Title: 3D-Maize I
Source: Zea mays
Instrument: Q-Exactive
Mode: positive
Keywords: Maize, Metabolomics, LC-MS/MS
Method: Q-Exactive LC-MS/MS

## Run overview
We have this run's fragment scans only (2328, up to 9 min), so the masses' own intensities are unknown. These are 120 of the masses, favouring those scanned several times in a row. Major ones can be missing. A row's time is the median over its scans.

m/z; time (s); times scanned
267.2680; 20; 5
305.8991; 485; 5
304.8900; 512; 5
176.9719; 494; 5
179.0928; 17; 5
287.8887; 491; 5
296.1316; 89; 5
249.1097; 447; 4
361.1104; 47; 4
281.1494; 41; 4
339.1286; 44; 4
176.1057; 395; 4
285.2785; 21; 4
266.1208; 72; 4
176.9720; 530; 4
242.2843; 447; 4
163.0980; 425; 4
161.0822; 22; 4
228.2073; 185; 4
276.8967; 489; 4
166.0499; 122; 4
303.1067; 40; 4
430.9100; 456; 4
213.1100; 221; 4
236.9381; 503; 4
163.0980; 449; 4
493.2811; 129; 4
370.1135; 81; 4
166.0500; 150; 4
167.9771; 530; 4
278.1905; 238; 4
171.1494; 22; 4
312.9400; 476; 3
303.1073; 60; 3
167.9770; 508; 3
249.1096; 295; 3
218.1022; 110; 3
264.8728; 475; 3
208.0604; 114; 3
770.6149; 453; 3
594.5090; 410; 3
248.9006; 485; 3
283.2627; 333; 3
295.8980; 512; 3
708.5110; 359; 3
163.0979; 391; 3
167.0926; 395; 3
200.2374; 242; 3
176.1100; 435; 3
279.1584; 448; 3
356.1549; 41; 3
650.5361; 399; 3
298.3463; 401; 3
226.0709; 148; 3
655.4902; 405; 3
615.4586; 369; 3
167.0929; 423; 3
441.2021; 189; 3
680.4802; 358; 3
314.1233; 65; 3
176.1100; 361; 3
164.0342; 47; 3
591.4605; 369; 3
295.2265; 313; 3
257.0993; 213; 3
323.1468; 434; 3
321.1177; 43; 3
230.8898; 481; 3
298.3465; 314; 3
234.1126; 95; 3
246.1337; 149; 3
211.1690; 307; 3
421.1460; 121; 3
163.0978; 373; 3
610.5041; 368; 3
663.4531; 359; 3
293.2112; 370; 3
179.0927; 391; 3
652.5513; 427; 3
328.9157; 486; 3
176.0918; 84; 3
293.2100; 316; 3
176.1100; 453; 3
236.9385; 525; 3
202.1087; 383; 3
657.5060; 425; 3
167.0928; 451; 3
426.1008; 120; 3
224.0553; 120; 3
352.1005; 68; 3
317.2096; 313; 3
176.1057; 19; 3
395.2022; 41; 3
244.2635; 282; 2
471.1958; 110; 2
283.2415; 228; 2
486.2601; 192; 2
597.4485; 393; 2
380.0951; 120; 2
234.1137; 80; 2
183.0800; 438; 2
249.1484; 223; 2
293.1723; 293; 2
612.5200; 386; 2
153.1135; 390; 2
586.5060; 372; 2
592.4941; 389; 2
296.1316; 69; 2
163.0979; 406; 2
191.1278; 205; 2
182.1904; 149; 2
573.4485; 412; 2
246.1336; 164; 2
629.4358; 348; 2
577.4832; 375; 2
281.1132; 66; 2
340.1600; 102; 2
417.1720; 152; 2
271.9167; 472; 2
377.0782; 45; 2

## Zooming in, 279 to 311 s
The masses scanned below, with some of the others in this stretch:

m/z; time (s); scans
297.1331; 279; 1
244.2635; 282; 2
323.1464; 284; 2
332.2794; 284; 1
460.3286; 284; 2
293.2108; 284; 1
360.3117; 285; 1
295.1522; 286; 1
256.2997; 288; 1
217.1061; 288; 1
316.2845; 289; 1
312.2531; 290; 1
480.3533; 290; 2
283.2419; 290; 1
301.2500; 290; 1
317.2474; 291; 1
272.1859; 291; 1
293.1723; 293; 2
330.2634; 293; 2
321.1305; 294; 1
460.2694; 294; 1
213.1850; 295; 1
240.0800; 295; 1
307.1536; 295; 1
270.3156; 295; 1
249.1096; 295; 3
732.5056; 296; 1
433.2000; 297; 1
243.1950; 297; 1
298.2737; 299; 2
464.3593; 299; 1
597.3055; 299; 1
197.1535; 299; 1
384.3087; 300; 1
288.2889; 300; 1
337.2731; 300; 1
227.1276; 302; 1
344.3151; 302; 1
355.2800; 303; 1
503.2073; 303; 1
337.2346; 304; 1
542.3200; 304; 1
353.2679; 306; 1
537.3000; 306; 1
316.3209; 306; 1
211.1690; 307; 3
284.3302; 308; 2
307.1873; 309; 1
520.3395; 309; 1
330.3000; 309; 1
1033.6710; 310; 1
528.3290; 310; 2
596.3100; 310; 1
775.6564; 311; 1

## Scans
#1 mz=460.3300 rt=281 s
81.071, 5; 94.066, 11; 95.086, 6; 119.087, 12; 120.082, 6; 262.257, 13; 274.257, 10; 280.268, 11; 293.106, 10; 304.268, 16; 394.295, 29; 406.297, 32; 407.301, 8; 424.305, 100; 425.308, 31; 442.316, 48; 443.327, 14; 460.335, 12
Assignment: Precursor loses C6H12O6 to 280.268. By mass alone: 95.086 C7H11+.

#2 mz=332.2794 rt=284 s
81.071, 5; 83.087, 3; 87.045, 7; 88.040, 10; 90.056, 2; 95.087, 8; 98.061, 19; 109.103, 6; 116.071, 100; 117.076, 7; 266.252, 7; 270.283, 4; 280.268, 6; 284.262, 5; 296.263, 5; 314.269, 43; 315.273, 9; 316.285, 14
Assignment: Ion formula probably C18H38NO4+. The call may need more than this one scan. (p = 0.56).
Peak assignments:
  81.071 = C6H9+
  314.269 = C18H36NO3+ loss of H2O

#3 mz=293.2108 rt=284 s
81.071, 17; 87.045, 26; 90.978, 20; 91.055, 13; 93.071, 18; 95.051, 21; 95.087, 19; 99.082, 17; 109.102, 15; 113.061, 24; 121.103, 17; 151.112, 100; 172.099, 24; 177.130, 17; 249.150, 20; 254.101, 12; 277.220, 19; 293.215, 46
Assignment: Composition C18H29O3+; not identified further.

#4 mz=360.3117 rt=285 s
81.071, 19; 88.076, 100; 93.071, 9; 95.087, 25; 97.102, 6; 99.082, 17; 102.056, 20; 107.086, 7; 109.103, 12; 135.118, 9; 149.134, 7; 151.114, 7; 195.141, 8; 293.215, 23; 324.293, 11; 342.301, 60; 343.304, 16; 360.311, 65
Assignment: Precursor loses 2 H2O to 324.293. Ranked ion formulas (unconfirmed): C20H42NO4+, score 0.72. Top candidate: [M+H]+ of C20H41NO4. Assuming C20H42NO4+: fragments: 342.301 C20H40NO3+, 107.086 C8H11+, 102.056 C4H8NO2+, 99.082 C6H11O+, 97.102 C7H13+, 93.071 C7H9+, 88.076 C4H10NO+.

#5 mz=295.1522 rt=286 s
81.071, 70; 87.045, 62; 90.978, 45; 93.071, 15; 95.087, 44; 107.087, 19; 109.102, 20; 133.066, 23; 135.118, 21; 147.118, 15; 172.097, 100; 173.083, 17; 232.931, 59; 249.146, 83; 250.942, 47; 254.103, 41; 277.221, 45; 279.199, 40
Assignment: By mass alone: 173.083 C9H9N4+, 107.087 C8H11+, 93.071 C7H9+.

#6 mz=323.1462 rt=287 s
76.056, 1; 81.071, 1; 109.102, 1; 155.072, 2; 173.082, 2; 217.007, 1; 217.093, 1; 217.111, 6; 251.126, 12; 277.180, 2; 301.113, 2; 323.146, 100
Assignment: Ion formula probably C15H24NaO6+. (p = 0.68).
Peak assignments:
  81.071 = C6H9+
  109.102 = C8H13+
  155.072 = C8H11O3+
  251.126 = C12H20NaO4+ loss of C3H4O2
  323.146 = precursor
Ranked candidates for C15H24O6 [M+Na]+:
  2-[2-(2-prop-2-enoyloxypropoxy)propoxy]propyl prop-2-enoate, C=CC(=O)OCC(C)OCC(C)OCC(C)OC(=O)C=C: 0.20
  other: 0.80

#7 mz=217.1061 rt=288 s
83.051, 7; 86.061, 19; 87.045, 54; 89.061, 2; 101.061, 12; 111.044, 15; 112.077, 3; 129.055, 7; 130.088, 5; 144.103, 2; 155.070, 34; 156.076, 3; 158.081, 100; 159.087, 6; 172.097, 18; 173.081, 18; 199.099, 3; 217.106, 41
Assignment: Ion formula probably C10H17O5+. May be an in-source fragment.

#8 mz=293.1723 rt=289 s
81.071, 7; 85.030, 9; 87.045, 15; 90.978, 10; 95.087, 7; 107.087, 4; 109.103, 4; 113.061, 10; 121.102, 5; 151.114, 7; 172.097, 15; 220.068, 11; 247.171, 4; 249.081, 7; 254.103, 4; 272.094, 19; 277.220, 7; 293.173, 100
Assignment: No confident match or formula.

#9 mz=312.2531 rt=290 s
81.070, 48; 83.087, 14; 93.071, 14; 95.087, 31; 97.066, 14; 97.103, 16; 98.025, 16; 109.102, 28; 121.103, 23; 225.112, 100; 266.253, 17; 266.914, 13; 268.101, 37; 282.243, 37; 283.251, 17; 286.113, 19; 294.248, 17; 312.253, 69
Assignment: Composition C18H34NO3+; not identified further.

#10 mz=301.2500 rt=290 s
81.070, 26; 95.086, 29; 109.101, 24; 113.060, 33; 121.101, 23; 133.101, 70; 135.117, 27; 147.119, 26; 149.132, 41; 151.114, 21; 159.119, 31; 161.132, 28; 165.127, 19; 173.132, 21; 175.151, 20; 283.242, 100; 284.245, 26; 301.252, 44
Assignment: By mass alone: 149.132 C11H17+, 135.117 C10H15+, 121.101 C9H13+, 113.060 C6H9O2+, 109.101 C8H13+, 95.086 C7H11+, 81.070 C6H9+.

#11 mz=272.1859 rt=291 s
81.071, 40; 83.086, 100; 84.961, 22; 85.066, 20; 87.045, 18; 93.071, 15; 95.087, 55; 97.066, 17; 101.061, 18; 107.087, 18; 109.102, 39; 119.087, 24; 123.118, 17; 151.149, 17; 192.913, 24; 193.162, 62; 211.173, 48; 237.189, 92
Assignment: Ion formula probably C14H26NO4+. This scan alone may not settle the call.

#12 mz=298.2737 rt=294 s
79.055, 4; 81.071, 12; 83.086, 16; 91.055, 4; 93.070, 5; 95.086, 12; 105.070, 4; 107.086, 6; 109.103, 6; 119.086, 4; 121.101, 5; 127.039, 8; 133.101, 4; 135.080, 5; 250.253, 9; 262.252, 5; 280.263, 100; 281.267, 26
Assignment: A weak lead: SPB 18:2;O2, C18H35NO2, [M+H]+. (p = 0.60).
Peak assignments:
  79.055 = C6H7+
  81.071 = C6H9+
  83.086 = C6H11+
  91.055 = C7H7+
  93.070 = C7H9+
  95.086 = C7H11+
  107.086 = C8H11+
  121.101 = C9H13+
  135.080 = C9H11O+
  250.253 = C17H32N+ loss of CH4O2
  280.263 = C18H34NO+ loss of H2O

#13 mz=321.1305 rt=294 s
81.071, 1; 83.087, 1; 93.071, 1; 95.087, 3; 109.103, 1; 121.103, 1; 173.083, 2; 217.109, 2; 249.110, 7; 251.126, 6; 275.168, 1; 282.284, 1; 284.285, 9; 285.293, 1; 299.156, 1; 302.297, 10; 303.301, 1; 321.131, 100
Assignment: Ion formula probably C15H22NaO6+. This scan alone may not settle the call.

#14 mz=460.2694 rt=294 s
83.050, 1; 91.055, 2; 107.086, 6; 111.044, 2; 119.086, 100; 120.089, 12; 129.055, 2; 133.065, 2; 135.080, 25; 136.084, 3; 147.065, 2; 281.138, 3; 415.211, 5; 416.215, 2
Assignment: Ion C26H38NO6+, likely [M+NH4]+ of C26H34O6; structure open. This scan alone may not settle the call. (p = 0.73).
Peak assignments:
  107.086 = C8H11+
  119.086 = C9H11+
  135.080 = C9H11O+
  415.211 = C24H31O6+ loss of C2H7N

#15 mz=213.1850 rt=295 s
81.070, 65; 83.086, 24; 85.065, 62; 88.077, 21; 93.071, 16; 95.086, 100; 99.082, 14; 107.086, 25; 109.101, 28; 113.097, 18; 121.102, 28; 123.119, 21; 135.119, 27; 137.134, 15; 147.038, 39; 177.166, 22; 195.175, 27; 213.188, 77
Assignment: Precursor loses H2O to 195.175. By mass alone: 109.101 C8H13+, 95.086 C7H11+, 85.065 C5H9O+, 83.086 C6H11+, 81.070 C6H9+.

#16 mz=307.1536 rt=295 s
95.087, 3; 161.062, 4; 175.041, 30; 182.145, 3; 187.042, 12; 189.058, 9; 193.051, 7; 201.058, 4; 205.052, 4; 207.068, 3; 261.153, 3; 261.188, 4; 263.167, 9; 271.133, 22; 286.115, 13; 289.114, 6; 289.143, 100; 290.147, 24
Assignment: Precursor loses H2O to 289.143, 2 H2O to 271.133. Ranked ion formulas (unconfirmed): C17H23O5+, score 0.60. Top candidate: [M+H]+ of C17H22O5. Assuming C17H23O5+: assigned ions: 289.143 C17H21O4+, 271.133 C17H19O3+.

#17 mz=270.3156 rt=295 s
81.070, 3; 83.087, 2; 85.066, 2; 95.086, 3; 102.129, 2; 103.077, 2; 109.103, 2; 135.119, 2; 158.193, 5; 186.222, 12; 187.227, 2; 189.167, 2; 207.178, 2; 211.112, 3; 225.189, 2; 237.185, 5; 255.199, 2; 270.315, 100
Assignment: Composition C18H40N+; not identified further.

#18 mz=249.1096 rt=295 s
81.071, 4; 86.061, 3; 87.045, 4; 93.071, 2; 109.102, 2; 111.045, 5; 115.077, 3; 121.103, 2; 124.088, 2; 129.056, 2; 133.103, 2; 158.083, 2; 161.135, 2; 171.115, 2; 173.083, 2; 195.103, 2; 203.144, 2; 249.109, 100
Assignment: Ion formula probably C12H18NaO4+. This scan alone may not settle the call.

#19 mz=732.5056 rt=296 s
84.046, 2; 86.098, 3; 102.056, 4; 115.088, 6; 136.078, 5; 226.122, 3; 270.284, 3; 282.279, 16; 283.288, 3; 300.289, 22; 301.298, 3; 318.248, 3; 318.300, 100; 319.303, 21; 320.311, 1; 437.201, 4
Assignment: Ranked ion formulas (unconfirmed): C42H70NO9+, score 0.37.

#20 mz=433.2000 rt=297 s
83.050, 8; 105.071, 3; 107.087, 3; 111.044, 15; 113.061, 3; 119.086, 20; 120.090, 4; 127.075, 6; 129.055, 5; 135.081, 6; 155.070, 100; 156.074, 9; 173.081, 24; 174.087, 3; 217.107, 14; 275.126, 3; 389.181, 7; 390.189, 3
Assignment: By mass alone: 135.081 C9H11O+, 129.055 C6H9O3+, 127.075 C7H11O2+, 119.086 C9H11+, 111.044 C6H7O2+, 83.050 C5H7O+.

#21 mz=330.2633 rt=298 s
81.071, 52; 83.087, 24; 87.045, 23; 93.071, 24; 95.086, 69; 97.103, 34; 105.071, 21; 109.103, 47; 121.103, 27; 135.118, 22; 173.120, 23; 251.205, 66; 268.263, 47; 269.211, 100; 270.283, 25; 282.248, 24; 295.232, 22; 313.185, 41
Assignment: Composition C18H36NO4+; not identified further.

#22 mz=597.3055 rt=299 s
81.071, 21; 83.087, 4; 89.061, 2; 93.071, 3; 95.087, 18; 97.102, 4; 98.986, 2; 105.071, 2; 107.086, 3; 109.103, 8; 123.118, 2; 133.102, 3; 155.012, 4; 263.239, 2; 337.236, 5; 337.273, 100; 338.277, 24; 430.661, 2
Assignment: A weak lead: LPI 18:2, C27H49O12P, [M+H]+. (p = 0.64).
Peak assignments:
  81.071 = C6H9+
  83.087 = C6H11+
  337.273 = C21H37O3+

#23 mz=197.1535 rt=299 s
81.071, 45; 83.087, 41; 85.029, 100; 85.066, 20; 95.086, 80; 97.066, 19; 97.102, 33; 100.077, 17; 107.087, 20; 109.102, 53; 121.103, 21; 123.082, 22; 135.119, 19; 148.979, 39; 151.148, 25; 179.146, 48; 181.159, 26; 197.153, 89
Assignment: Composition C12H21O2+; not identified further.

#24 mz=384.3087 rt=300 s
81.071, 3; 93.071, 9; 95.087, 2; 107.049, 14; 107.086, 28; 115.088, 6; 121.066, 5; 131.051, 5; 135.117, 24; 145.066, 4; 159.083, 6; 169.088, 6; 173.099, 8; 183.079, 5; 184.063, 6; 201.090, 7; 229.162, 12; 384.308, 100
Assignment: By mass alone: 135.117 C10H15+, 107.086 C8H11+, 107.049 C7H7O+.

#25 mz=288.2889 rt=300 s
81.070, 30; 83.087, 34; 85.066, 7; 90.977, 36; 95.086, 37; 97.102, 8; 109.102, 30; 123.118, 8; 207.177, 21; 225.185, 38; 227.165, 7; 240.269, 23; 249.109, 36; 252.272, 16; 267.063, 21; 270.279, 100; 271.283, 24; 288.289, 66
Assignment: Ion formula probably C17H38NO2+.

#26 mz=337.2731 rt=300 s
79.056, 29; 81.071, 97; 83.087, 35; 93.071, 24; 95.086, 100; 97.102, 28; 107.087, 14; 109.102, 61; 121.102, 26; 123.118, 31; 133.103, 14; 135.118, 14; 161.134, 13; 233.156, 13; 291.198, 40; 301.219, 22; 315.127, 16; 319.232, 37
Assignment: By mass alone: 121.102 C9H13+, 109.102 C8H13+, 95.086 C7H11+, 81.071 C6H9+. Ranked ion formulas (unconfirmed): C21H37O3+, score 0.36.

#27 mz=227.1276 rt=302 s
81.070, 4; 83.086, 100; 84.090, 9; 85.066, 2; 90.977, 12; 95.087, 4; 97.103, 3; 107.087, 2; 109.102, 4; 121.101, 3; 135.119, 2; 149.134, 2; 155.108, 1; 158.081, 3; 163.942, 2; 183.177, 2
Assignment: Tentatively 1,6-Bis(acryloyloxy)hexane, C=CC(=O)OCCCCCCOC(=O)C=C or a related isomer (C12H18O4, [M+H]+). (p = 0.54).
Peak assignments:
  81.070 = C6H9+
  83.086 = C6H11+
  109.102 = C8H13+
Ranked candidates for C12H18O4 [M+H]+:
  1,6-Bis(acryloyloxy)hexane, C=CC(=O)OCCCCCCOC(=O)C=C: 0.47
  (3-methyl-5-prop-2-enoyloxypentyl) prop-2-enoate, C=CC(=O)OCCC(C)CCOC(=O)C=C: 0.08
  5-prop-2-enoyloxyhexyl prop-2-enoate, C=CC(=O)OCCCCC(C)OC(=O)C=C: 0.04
  2-prop-2-enoyloxyhexyl prop-2-enoate, C=CC(=O)OCC(CCCC)OC(=O)C=C: 0.04
  other: 0.37

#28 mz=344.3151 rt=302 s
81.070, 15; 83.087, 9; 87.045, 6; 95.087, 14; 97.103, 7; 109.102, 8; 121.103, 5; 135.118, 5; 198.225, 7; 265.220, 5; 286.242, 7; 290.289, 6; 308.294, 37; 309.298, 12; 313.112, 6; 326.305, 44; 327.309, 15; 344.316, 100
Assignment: Composition C20H42NO3+; not identified further. This scan alone may not settle the call.

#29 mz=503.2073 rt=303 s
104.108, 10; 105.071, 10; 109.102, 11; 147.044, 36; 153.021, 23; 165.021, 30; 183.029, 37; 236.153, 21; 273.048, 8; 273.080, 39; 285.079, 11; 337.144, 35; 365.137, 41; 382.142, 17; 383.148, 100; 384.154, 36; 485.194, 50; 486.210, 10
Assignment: No annotation.

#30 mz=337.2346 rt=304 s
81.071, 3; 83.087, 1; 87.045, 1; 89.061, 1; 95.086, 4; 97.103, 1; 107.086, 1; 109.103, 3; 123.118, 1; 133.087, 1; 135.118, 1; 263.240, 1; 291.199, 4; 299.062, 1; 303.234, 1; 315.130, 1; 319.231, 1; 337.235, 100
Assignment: Ion formula probably C18H34NaO4+. This scan alone may not settle the call.

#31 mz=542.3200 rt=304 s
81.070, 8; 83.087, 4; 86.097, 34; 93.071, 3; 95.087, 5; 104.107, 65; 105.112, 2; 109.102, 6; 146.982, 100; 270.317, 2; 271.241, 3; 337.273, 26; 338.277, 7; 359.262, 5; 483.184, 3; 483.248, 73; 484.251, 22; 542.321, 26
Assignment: Ion C26H50NNaO7P+, likely [M+Na]+ of C26H50NO7P; structure open. (p = 0.96).
Peak assignments:
  81.070 = C6H9+
  86.097 = C5H12N+
  104.107 = C5H14NO+
  109.102 = C8H13+
  146.982 = C2H5NaO4P+
  483.248 = C23H41NaO7P+ loss of C3H9N
  542.321 = precursor

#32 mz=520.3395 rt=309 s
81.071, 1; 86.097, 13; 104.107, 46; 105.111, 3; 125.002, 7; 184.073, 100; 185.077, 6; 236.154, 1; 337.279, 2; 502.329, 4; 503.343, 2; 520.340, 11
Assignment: Elutes with scan 31, and the two masses fit one molecule, C26H50NO7P, as [M+Na]+ there and [M+H]+ here. lysophosphatidylcholine; LPC 18:2; C26H50NO7P; [M+H]+. The chain is known only by its carbons and double bonds.
Peak assignments:
  86.097 = C5H12N+
  104.107 = C5H14NO+
  184.073 = C5H15NO4P+
  520.340 = precursor

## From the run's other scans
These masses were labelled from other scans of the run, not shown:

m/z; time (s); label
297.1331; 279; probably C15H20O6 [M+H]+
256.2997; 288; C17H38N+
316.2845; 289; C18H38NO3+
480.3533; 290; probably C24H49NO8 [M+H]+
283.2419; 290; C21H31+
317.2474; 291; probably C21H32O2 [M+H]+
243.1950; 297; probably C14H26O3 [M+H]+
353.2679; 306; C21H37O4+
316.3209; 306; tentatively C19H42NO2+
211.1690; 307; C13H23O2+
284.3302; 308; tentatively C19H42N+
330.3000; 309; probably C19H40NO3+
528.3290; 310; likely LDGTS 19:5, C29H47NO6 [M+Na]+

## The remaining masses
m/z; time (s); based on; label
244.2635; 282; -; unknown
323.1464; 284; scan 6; tentatively C15H24NaO6+
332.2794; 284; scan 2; tentatively C18H38NO4+
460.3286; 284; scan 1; unknown
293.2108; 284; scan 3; probably C18H29O3+
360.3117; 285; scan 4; unknown
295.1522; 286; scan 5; unknown
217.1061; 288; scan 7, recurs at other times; tentatively C10H17O5+ (perhaps background, or a peak's tail)
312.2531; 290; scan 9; probably C18H34NO3+
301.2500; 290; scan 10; unknown
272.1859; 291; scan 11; tentatively C14H26NO4+
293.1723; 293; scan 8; unknown
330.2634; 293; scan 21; probably C18H36NO4+
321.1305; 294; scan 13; tentatively C15H22NaO6+
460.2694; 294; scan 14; probably C26H34O6 [M+NH4]+
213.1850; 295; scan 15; unknown
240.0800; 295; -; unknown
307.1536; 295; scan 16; unknown
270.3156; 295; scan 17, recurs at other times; probably C18H40N+ (perhaps background, or a peak's tail)
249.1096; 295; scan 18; tentatively C12H18NaO4+
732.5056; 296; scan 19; unknown
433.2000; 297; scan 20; unknown
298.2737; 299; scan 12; tentatively SPB 18:2;O2, C18H35NO2 [M+H]+
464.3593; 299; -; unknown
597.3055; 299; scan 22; tentatively LPI 18:2, C27H49O12P [M+H]+
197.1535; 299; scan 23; probably C12H21O2+
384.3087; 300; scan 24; unknown
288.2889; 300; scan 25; tentatively C17H38NO2+
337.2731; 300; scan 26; unknown
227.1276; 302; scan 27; tentatively 1,6-Bis(acryloyloxy)hexane or an isomer, C12H18O4 [M+H]+, usually a lab contaminant
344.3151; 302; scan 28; probably C20H42NO3+
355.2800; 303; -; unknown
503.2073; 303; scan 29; unknown
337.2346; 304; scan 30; tentatively C18H34NaO4+
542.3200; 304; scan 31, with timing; probably [M+Na]+ of the molecule that gives 520.3395 (LPC 18:2)
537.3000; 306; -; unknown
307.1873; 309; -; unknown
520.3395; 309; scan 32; LPC 18:2, C26H50NO7P [M+H]+
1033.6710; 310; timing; probably [2M+Na]+ of the molecule that gives 528.3290 (likely LDGTS 19:5)
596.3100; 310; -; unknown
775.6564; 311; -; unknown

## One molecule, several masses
- At 309 s, 2 masses probably come from one molecule, LPC 18:2 (C26H50NO7P): 520.3395 [M+H]+ and 542.3200 [M+Na]+.
- At 310 s, 2 masses probably come from one molecule, likely LDGTS 19:5 (C29H47NO6): 528.3290 [M+Na]+ and 1033.6710 [2M+Na]+.